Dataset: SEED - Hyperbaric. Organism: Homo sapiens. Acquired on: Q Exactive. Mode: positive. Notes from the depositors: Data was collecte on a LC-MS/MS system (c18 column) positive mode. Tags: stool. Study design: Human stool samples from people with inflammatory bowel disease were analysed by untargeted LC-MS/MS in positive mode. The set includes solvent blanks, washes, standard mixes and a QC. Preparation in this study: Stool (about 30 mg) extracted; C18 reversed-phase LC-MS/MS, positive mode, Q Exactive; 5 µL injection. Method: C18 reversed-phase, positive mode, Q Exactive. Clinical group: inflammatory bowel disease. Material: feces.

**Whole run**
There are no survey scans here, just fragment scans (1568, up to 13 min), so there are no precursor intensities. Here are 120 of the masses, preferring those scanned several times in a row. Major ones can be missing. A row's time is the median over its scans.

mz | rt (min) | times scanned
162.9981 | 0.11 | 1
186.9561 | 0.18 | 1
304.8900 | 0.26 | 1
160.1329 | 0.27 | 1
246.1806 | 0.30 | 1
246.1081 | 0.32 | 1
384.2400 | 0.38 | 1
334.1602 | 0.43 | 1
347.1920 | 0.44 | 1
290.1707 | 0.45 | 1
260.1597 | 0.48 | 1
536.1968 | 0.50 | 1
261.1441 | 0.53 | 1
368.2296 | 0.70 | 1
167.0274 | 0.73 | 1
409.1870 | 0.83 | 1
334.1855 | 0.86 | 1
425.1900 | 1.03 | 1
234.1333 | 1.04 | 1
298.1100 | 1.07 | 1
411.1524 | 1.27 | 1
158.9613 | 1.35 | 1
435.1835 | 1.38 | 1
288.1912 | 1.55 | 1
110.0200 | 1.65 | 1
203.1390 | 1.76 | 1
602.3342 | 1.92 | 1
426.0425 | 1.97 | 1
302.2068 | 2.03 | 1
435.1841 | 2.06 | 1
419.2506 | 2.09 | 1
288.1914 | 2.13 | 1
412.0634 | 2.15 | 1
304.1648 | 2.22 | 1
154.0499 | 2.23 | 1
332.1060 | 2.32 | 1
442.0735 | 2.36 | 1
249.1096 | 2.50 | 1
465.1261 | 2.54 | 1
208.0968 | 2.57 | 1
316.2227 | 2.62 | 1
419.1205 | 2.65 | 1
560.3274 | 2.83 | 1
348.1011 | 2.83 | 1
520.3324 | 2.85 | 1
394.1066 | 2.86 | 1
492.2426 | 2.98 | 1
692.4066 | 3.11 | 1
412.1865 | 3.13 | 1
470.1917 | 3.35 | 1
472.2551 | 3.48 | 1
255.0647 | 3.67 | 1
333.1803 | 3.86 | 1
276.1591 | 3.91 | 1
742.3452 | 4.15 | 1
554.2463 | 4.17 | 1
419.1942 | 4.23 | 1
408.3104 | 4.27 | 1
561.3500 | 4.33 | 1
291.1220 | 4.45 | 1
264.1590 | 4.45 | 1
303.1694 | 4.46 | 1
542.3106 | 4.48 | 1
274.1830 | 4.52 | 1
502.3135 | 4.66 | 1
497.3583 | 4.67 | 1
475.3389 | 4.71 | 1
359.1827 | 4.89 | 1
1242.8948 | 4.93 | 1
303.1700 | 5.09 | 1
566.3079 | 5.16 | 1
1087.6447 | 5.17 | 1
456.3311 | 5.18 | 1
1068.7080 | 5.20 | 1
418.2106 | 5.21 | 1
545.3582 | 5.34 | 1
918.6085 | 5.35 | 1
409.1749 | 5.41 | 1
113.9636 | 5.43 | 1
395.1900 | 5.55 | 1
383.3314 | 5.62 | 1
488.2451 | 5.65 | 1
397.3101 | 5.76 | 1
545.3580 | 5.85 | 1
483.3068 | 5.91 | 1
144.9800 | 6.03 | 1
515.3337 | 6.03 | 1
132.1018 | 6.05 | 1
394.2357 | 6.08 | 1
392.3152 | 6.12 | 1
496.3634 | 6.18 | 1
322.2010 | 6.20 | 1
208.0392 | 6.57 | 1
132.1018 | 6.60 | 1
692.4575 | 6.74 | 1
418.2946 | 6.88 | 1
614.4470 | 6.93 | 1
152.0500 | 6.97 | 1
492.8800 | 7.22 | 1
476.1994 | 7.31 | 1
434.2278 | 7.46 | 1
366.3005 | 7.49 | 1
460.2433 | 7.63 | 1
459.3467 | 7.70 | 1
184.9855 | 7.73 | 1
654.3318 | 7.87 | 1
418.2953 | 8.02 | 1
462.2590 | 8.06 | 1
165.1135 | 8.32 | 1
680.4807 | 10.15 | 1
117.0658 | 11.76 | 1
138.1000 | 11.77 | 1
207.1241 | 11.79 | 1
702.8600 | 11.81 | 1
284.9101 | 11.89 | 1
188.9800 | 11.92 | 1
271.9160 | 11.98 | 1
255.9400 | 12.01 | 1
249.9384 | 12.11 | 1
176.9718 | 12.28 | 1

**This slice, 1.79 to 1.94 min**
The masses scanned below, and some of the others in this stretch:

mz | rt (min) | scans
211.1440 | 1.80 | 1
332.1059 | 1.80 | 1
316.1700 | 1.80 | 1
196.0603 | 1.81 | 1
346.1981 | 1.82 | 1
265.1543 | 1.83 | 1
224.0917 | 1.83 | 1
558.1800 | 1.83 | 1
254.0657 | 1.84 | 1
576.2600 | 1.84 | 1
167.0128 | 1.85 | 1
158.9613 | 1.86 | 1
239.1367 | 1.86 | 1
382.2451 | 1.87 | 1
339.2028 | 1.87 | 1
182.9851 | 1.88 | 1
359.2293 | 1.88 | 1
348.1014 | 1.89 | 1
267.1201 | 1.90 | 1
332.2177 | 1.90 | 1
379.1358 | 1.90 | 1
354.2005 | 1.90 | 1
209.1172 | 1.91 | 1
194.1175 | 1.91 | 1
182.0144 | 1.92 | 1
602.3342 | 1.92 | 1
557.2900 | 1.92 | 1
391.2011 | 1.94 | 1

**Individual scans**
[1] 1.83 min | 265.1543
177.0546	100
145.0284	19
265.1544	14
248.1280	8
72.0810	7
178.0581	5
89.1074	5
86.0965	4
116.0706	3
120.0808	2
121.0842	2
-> Neutral formula C14H20N2O3 ([M+H]+); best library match Feruloylputrescine, SMILES COc1cc(C=CC(=O)NCCCCN)ccc1O. Belongs to Cinnamic acids and derivatives.
Annotated peaks:
- m/z 72.0810 C4H10N+ from *CCCCN
- m/z 89.1074 C4H13N2+ from *NCCCCN
- m/z 145.0284 C9H5O2+
- m/z 177.0546 C10H9O3+ feruloyl acylium
- m/z 248.1280 C14H18NO3+ loss of NH3
- m/z 265.1544 C14H21N2O3+ (precursor)

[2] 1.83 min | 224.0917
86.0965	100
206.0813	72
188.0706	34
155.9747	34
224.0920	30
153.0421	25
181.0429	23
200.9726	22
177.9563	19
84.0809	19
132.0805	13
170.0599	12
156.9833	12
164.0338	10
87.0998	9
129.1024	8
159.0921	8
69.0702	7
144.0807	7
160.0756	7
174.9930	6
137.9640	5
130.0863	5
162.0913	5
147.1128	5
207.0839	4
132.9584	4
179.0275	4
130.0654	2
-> Ion formula C11H14NO4+; adduct and structure open. Possibly formed in the source.

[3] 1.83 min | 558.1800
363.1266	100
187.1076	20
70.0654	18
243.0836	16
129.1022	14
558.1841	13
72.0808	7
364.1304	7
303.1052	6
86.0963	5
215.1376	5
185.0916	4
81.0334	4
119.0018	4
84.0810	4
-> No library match. No confident formula. Fragments with one fitting formula: 129.1022 C6H13N2O+, 86.0963 C5H12N+, 72.0808 C4H10N+, 70.0654 C4H8N+. Commonly read as 70.0654 (proline immonium), though other structures fit.

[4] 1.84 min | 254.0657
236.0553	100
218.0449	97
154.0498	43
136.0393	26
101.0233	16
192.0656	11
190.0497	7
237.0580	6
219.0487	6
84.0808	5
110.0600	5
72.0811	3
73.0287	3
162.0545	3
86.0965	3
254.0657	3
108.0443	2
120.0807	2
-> Ion C11H12NO6+, likely [M+H]+ of C11H11NO6; structure open. Likely class: Benzene and substituted derivatives.
Structure candidates for C11H11NO6 [M+H]+, most likely first:
- 5-(3-carboxypropanoylamino)-2-hydroxybenzoic acid, O=C(O)CCC(=O)Nc1ccc(O)c(C(=O)O)c1, p=49%
- 4-(3-carboxypropanoylamino)-2-hydroxybenzoic acid, O=C(O)CCC(=O)Nc1ccc(C(=O)O)c(O)c1, p=12%
- none of these, p=39%
Annotated peaks:
- m/z 101.0233 C4H5O3+
- m/z 110.0600 C6H8NO+
- m/z 136.0393 C7H6NO2+
- m/z 154.0498 C7H8NO3+
- m/z 190.0497 C10H8NO3+ loss of CH2O2 + H2O
- m/z 192.0656 C10H10NO3+ loss of CH2O3
- m/z 218.0449 C11H8NO4+ loss of 2 H2O
- m/z 236.0553 C11H10NO5+ loss of H2O
- m/z 254.0657 C11H12NO6+ (precursor)

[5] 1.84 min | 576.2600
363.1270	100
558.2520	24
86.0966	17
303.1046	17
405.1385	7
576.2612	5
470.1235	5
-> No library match. Ranked ion formulas (unconfirmed): C24H43NNaO13+ 0.42. Fragments with one fitting formula: 86.0966 C5H12N+. Commonly read as 86.0966 (leucine or isoleucine immonium), though other structures fit.

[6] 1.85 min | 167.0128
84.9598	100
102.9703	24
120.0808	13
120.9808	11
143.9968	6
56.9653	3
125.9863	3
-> Reads as calcium adduct ion (CaC5H7N2O2+).

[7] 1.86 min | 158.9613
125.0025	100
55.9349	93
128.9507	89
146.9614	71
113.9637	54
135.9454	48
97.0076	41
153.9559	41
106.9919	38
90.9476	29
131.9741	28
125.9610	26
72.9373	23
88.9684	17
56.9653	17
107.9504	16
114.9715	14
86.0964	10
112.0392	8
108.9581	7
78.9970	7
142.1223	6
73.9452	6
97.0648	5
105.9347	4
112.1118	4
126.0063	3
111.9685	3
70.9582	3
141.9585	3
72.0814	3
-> Likely salt cluster ion.

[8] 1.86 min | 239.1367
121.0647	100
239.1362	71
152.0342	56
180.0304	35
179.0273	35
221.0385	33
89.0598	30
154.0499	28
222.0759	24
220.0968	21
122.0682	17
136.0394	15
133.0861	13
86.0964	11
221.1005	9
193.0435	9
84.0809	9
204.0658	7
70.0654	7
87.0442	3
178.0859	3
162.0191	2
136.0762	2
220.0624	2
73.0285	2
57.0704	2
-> Ion formula C10H20N2NaO3+; adduct and structure open. This ion alone may not settle the call.

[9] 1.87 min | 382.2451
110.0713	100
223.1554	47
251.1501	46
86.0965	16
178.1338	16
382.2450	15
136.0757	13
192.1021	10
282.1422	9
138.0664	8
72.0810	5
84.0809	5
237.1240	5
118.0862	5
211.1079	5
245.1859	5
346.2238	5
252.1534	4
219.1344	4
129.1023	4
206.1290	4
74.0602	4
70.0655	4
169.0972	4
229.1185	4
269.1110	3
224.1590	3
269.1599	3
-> Ion C18H32N5O4+, likely [M+H]+ of C18H31N5O4; structure open. Likely class: Polypeptides.
Structure candidates for C18H31N5O4 [M+H]+, most likely first:
- CC(C)CC(NC(=O)C(CC(C)C)NC(=O)C(N)Cc1cnc[nH]1)C(=O)O, p=16%
- CCC(C)C(NC(=O)C(CC(C)C)NC(=O)C(N)Cc1cnc[nH]1)C(=O)O, p=8%
- CCC(C)C(NC(=O)C(NC(=O)C(N)Cc1cnc[nH]1)C(C)CC)C(=O)O, p=8%
- CCC(C)C(NC(=O)C(N)Cc1cnc[nH]1)C(=O)NC(CC(C)C)C(=O)O, p=6%
- none of these, p=62%
Annotated peaks:
- m/z 72.0810 C4H10N+
- m/z 84.0809 C5H10N+
- m/z 86.0965 C5H12N+
- m/z 110.0713 C5H8N3+
- m/z 118.0862 C5H12NO2+
- m/z 129.1023 C6H13N2O+
- m/z 136.0757 C8H10NO+
- m/z 138.0664 C6H8N3O+
- m/z 178.1338 C10H16N3+
- m/z 192.1021 C11H14NO2+
- m/z 211.1079 C10H15N2O3+
- m/z 219.1344 C9H19N2O4+
- m/z 223.1554 C11H19N4O+
- m/z 237.1240 C12H17N2O3+
- m/z 245.1859 C12H25N2O3+
- m/z 251.1501 C12H19N4O2+
- m/z 346.2238 C18H28N5O2+ loss of 2 H2O
- m/z 382.2450 C18H32N5O4+ (precursor)

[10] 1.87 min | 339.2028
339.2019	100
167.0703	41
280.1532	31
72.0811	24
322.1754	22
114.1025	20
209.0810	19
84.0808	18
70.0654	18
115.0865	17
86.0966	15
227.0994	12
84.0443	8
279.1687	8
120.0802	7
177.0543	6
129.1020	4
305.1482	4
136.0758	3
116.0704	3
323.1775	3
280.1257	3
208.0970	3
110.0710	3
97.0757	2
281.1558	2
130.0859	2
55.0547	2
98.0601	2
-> Ion C16H27N4O4+, likely [M+H]+ of C16H26N4O4; structure open.
Structure candidates for C16H26N4O4 [M+H]+, most likely first:
- COc1cc(CCC(=O)NCCCCN=C(N)N)cc(OC)c1O (in silico), p=12%
- none of these, p=88%
Annotated peaks:
- m/z 55.0547 C4H7+
- m/z 70.0654 C4H8N+
- m/z 72.0811 C4H10N+
- m/z 84.0443 C4H6NO+
- m/z 84.0808 C5H10N+
- m/z 86.0966 C5H12N+
- m/z 97.0757 C5H9N2+
- m/z 110.0710 C5H8N3+
- m/z 114.1025 C5H12N3+
- m/z 115.0865 C5H11N2O+
- m/z 116.0704 C5H10NO2+
- m/z 120.0802 C8H10N+
- m/z 129.1020 C6H13N2O+
- m/z 130.0859 C6H12NO2+
- m/z 136.0758 C8H10NO+
- m/z 167.0703 C9H11O3+
- m/z 177.0543 C10H9O3+
- m/z 208.0970 C11H14NO3+
- m/z 209.0810 C11H13O4+
- m/z 280.1532 C13H20N4O3+•
- m/z 322.1754 C16H24N3O4+ loss of NH3
- m/z 339.2019 C16H27N4O4+ (precursor)

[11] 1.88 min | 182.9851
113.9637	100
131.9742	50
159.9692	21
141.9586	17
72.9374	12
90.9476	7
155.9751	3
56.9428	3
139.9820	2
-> Likely inorganic or metal-containing ion.

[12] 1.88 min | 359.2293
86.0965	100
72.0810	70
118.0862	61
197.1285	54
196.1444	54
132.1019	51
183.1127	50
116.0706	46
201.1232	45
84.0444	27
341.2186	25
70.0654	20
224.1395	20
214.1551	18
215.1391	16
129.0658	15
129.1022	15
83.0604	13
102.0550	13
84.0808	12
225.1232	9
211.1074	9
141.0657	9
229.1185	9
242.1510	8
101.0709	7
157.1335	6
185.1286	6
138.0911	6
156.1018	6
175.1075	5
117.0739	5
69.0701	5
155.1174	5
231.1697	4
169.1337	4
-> Tentatively Gln-Val-Leu, CC(C)CC(NC(=O)C(NC(=O)C(N)CCC(N)=O)C(C)C)C(=O)O or a related isomer (C16H30N4O5, [M+H]+).
Structure candidates for C16H30N4O5 [M+H]+, most likely first:
- Gln-Val-Leu, CC(C)CC(NC(=O)C(NC(=O)C(N)CCC(N)=O)C(C)C)C(=O)O, p=33%
- Gln-Val-Ile, CCC(C)C(NC(=O)C(NC(=O)C(N)CCC(N)=O)C(C)C)C(=O)O, p=12%
- none of these, p=55%
Annotated peaks:
- m/z 69.0701 C5H9+
- m/z 70.0654 C4H8N+
- m/z 72.0810 C4H10N+
- m/z 83.0604 C4H7N2+
- m/z 84.0444 C4H6NO+
- m/z 84.0808 C5H10N+
- m/z 86.0965 C5H12N+
- m/z 101.0709 C4H9N2O+
- m/z 102.0550 C4H8NO2+
- m/z 116.0706 C5H10NO2+
- m/z 118.0862 C5H12NO2+
- m/z 129.0658 C5H9N2O2+
- m/z 129.1022 C6H13N2O+
- m/z 132.1019 C6H14NO2+
- m/z 138.0911 C8H12NO+
- m/z 141.0657 C6H9N2O2+
- m/z 155.1174 C8H15N2O+
- m/z 156.1018 C8H14NO2+
- m/z 157.1335 C8H17N2O+
- m/z 169.1337 C9H17N2O+
- m/z 175.1075 C7H15N2O3+
- m/z 183.1127 C9H15N2O2+
- m/z 185.1286 C9H17N2O2+
- m/z 196.1444 C10H18N3O+
- m/z 197.1285 C10H17N2O2+
- m/z 201.1232 C9H17N2O3+
- m/z 211.1074 C10H15N2O3+
- m/z 214.1551 C10H20N3O2+
- m/z 215.1391 C10H19N2O3+
- m/z 224.1395 C11H18N3O2+
- m/z 225.1232 C11H17N2O3+
- m/z 229.1185 C10H17N2O4+
- m/z 231.1697 C11H23N2O3+
- m/z 341.2186 C16H29N4O4+ loss of H2O

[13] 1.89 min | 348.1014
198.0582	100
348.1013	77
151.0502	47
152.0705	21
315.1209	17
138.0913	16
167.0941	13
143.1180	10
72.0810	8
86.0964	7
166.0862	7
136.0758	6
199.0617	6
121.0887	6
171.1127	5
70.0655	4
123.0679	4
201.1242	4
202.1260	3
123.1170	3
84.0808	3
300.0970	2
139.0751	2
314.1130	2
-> Ion C16H18N3O4S+, likely [M+H]+ of C16H17N3O4S; structure open. Likely class: Benzimidazoles.
Annotated peaks:
- m/z 72.0810 C4H10N+
- m/z 86.0964 C5H12N+
- m/z 136.0758 C8H10NO+
- m/z 138.0913 C8H12NO+
- m/z 151.0502 C7H7N2O2+
- m/z 152.0705 C8H10NO2+
- m/z 166.0862 C9H12NO2+
- m/z 167.0941 C9H13NO2+•
- m/z 198.0582 C9H12NO2S+
- m/z 315.1209 C16H17N3O4+•
- m/z 348.1013 C16H18N3O4S+ (precursor)

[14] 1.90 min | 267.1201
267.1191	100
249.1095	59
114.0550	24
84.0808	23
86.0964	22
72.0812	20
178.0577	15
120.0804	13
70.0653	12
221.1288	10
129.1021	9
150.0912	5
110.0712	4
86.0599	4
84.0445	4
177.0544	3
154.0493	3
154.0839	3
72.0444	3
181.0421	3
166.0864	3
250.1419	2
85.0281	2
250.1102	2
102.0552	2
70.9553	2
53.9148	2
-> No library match. Ranked ion formulas (unconfirmed): C10H15N6O3+ 0.83. Top candidate: [M+H]+ of C10H14N6O3. If C10H15N6O3+: fragments: 249.1095 C10H13N6O2+, 154.0493 C7H8NO3+, 129.1021 C6H13N2O+, 114.0550 C5H8NO2+, 110.0712 C5H8N3+, 86.0964 C5H12N+, 86.0599 C4H8NO+, 85.0281 C4H5O2+, 84.0808 C5H10N+, 84.0445 C4H6NO+, 72.0812 C4H10N+, 72.0444 C3H6NO+, 70.0653 C4H8N+. Precursor loses H2O to 249.1095.

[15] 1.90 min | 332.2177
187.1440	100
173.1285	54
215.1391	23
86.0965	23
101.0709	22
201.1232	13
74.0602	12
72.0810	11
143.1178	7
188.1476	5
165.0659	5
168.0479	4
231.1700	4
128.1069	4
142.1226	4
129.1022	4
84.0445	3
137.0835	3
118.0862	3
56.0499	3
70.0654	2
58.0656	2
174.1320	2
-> Ion C15H30N3O5+, likely [M+H]+ of C15H29N3O5; structure open.
Structure candidates for C15H29N3O5 [M+H]+, most likely first:
- Thr-Val-Leu, CC(C)CC(NC(=O)C(NC(=O)C(N)C(C)O)C(C)C)C(=O)O, p=20%
- Thr-Val-Ile, CCC(C)C(NC(=O)C(NC(=O)C(N)C(C)O)C(C)C)C(=O)O, p=14%
- none of these, p=66%
Annotated peaks:
- m/z 72.0810 C4H10N+
- m/z 74.0602 C3H8NO+
- m/z 86.0965 C5H12N+
- m/z 101.0709 C4H9N2O+
- m/z 128.1069 C7H14NO+
- m/z 143.1178 C7H15N2O+
- m/z 165.0659 C8H9N2O2+
- m/z 173.1285 C8H17N2O2+
- m/z 187.1440 C9H19N2O2+
- m/z 201.1232 C9H17N2O3+
- m/z 215.1391 C10H19N2O3+
- m/z 231.1700 C11H23N2O3+

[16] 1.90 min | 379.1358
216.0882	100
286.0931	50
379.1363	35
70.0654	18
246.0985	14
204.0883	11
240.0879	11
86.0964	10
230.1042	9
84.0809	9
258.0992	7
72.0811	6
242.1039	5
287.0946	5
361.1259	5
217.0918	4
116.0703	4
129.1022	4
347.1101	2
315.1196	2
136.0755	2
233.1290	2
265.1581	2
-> Ion C15H19N6O6+, likely [M+H]+ of C15H18N6O6; structure open.
Structure candidates for C15H18N6O6 [M+H]+, most likely first:
- COC(=O)NC(C(=O)O)C(O)Cc1c(C)nc2n(C)c3nc[nH]c3c(=O)n12 (in silico), p=22%
- none of these, p=78%
Annotated peaks:
- m/z 70.0654 C4H8N+
- m/z 72.0811 C4H10N+
- m/z 84.0809 C5H10N+
- m/z 86.0964 C5H12N+
- m/z 116.0703 C5H10NO2+
- m/z 129.1022 C6H13N2O+
- m/z 204.0883 C9H10N5O+
- m/z 216.0882 C10H10N5O+
- m/z 230.1042 C11H12N5O+
- m/z 240.0879 C12H10N5O+
- m/z 242.1039 C12H12N5O+
- m/z 246.0985 C11H12N5O2+
- m/z 258.0992 C12H12N5O2+
- m/z 286.0931 C13H12N5O3+ loss of C2H7NO3
- m/z 361.1259 C15H17N6O5+ loss of H2O
- m/z 379.1363 C15H19N6O6+ (precursor)

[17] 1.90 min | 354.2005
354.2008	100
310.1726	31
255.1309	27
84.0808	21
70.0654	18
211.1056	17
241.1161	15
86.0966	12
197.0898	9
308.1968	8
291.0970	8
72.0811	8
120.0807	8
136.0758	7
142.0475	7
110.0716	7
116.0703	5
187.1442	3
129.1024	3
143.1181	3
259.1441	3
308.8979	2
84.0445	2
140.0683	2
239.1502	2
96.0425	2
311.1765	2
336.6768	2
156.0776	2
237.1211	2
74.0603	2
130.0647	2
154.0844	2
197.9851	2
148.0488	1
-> Comes out with scan 15, and together they fit one molecule, C15H29N3O5, as [M+H]+ there and [M+Na]+ here. That would make the ion C15H29N3NaO5+.
Annotated peaks:
- m/z 70.0654 C4H8N+
- m/z 72.0811 C4H10N+
- m/z 74.0603 C3H8NO+
- m/z 84.0445 C4H6NO+
- m/z 84.0808 C5H10N+
- m/z 86.0966 C5H12N+
- m/z 96.0425 C3H7NNaO+
- m/z 110.0716 C5H8N3+
- m/z 116.0703 C5H10NO2+
- m/z 120.0807 C8H10N+
- m/z 129.1024 C6H13N2O+
- m/z 130.0647 C9H8N+
- m/z 136.0758 C8H10NO+
- m/z 140.0683 C5H11NNaO2+
- m/z 142.0475 C4H9NNaO3+
- m/z 143.1181 C7H15N2O+
- m/z 148.0488 C5H7N3NaO+
- m/z 154.0844 C6H13NNaO2+
- m/z 187.1442 C9H19N2O2+
- m/z 197.0898 C7H14N2NaO3+
- m/z 211.1056 C8H16N2NaO3+
- m/z 237.1211 C10H18N2NaO3+
- m/z 241.1161 C9H18N2NaO4+
- m/z 255.1309 C10H20N2NaO4+ loss of C5H9NO
- m/z 259.1441 C15H19N2O2+
- m/z 310.1726 C13H25N3NaO4+ loss of C2H4O
- m/z 354.2008 C15H29N3NaO5+ (precursor)

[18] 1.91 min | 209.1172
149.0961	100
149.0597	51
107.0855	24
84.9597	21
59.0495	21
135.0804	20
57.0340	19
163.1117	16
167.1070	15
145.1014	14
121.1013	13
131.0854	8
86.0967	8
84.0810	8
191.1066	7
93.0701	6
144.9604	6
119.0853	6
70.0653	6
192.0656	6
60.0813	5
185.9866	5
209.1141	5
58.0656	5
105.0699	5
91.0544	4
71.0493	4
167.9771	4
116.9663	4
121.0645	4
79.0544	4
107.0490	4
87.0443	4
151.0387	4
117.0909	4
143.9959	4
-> Ion formula C12H17O3+; adduct and structure open.
Annotated peaks:
- m/z 57.0340 C3H5O+
- m/z 59.0495 C3H7O+
- m/z 71.0493 C4H7O+
- m/z 79.0544 C6H7+
- m/z 87.0443 C4H7O2+
- m/z 91.0544 C7H7+
- m/z 93.0701 C7H9+
- m/z 105.0699 C8H9+
- m/z 107.0490 C7H7O+
- m/z 107.0855 C8H11+
- m/z 119.0853 C9H11+ loss of C3H6O3
- m/z 121.0645 C8H9O+ loss of C4H8O2
- m/z 121.1013 C9H13+ loss of C3H4O3
- m/z 131.0854 C10H11+ loss of C2H6O3
- m/z 135.0804 C9H11O+ loss of C3H6O2
- m/z 145.1014 C11H13+ loss of CH2O2 + H2O
- m/z 149.0597 C9H9O2+ loss of C3H8O
- m/z 149.0961 C10H13O+ loss of C2H4O2
- m/z 163.1117 C11H15O+ loss of CH2O2
- m/z 167.1070 C10H15O2+ loss of C2H2O
- m/z 191.1066 C12H15O2+ loss of H2O

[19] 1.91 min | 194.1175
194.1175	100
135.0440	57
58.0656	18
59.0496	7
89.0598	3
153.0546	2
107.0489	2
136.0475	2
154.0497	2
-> [M]+ of C11H16NO2; best candidate, uncertain: (4-carboxyphenyl)methyl-trimethylazanium, C[N+](C)(C)Cc1ccc(C(=O)O)cc1.
Structure candidates for C11H16NO2 [M]+, most likely first:
- (4-carboxyphenyl)methyl-trimethylazanium, C[N+](C)(C)Cc1ccc(C(=O)O)cc1, p=56%
- (3-carboxyphenyl)methyl-trimethylazanium, C[N+](C)(C)Cc1cccc(C(=O)O)c1, p=6%
- none of these, p=38%
Annotated peaks:
- m/z 58.0656 C3H8N+
- m/z 59.0496 C3H7O+
- m/z 135.0440 C8H7O2+ loss of C3H9N
- m/z 194.1175 C11H16NO2+ (precursor)

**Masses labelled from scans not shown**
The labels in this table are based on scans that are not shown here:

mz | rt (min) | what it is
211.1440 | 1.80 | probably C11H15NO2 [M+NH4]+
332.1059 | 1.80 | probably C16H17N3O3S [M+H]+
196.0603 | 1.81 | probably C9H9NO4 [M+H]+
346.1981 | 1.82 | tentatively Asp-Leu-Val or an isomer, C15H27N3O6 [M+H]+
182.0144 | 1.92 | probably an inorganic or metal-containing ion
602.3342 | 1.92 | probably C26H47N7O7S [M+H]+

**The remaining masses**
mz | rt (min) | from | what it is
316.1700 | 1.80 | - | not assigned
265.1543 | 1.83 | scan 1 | putatively Feruloylputrescine, C14H20N2O3 [M+H]+
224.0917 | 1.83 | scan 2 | probably C11H14NO4+
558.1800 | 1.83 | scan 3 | not assigned
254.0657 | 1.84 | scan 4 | probably C11H11NO6 [M+H]+
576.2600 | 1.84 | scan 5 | not assigned
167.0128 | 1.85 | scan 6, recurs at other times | probably a calcium adduct ion (perhaps background, or a peak's tail)
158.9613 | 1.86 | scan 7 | probably a salt cluster ion
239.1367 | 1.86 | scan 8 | probably C10H20N2NaO3+
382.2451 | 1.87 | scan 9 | probably C18H31N5O4 [M+H]+
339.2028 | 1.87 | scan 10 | probably C16H26N4O4 [M+H]+
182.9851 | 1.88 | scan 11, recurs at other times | probably an inorganic or metal-containing ion (perhaps background, or a peak's tail)
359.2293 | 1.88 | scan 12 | tentatively Gln-Val-Leu or an isomer, C16H30N4O5 [M+H]+
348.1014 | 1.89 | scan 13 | probably C16H17N3O4S [M+H]+
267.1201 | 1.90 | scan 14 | not assigned
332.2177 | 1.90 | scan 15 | probably C15H29N3O5 [M+H]+
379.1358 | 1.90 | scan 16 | probably C15H18N6O6 [M+H]+
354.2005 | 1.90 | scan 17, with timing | probably [M+Na]+ of the molecule that gives 332.2177 (C15H29N3O5)
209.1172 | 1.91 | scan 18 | C12H17O3+
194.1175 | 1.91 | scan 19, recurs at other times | tentatively (4-carboxyphenyl)methyl-trimethylazanium, C11H16NO2 [M]+, usually a lab contaminant (perhaps background, or a peak's tail)
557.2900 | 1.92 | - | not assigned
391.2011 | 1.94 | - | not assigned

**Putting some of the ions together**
- At 1.90 min, 2 masses probably come from one molecule, C15H29N3O5: 332.2177 [M+H]+ and 354.2005 [M+Na]+.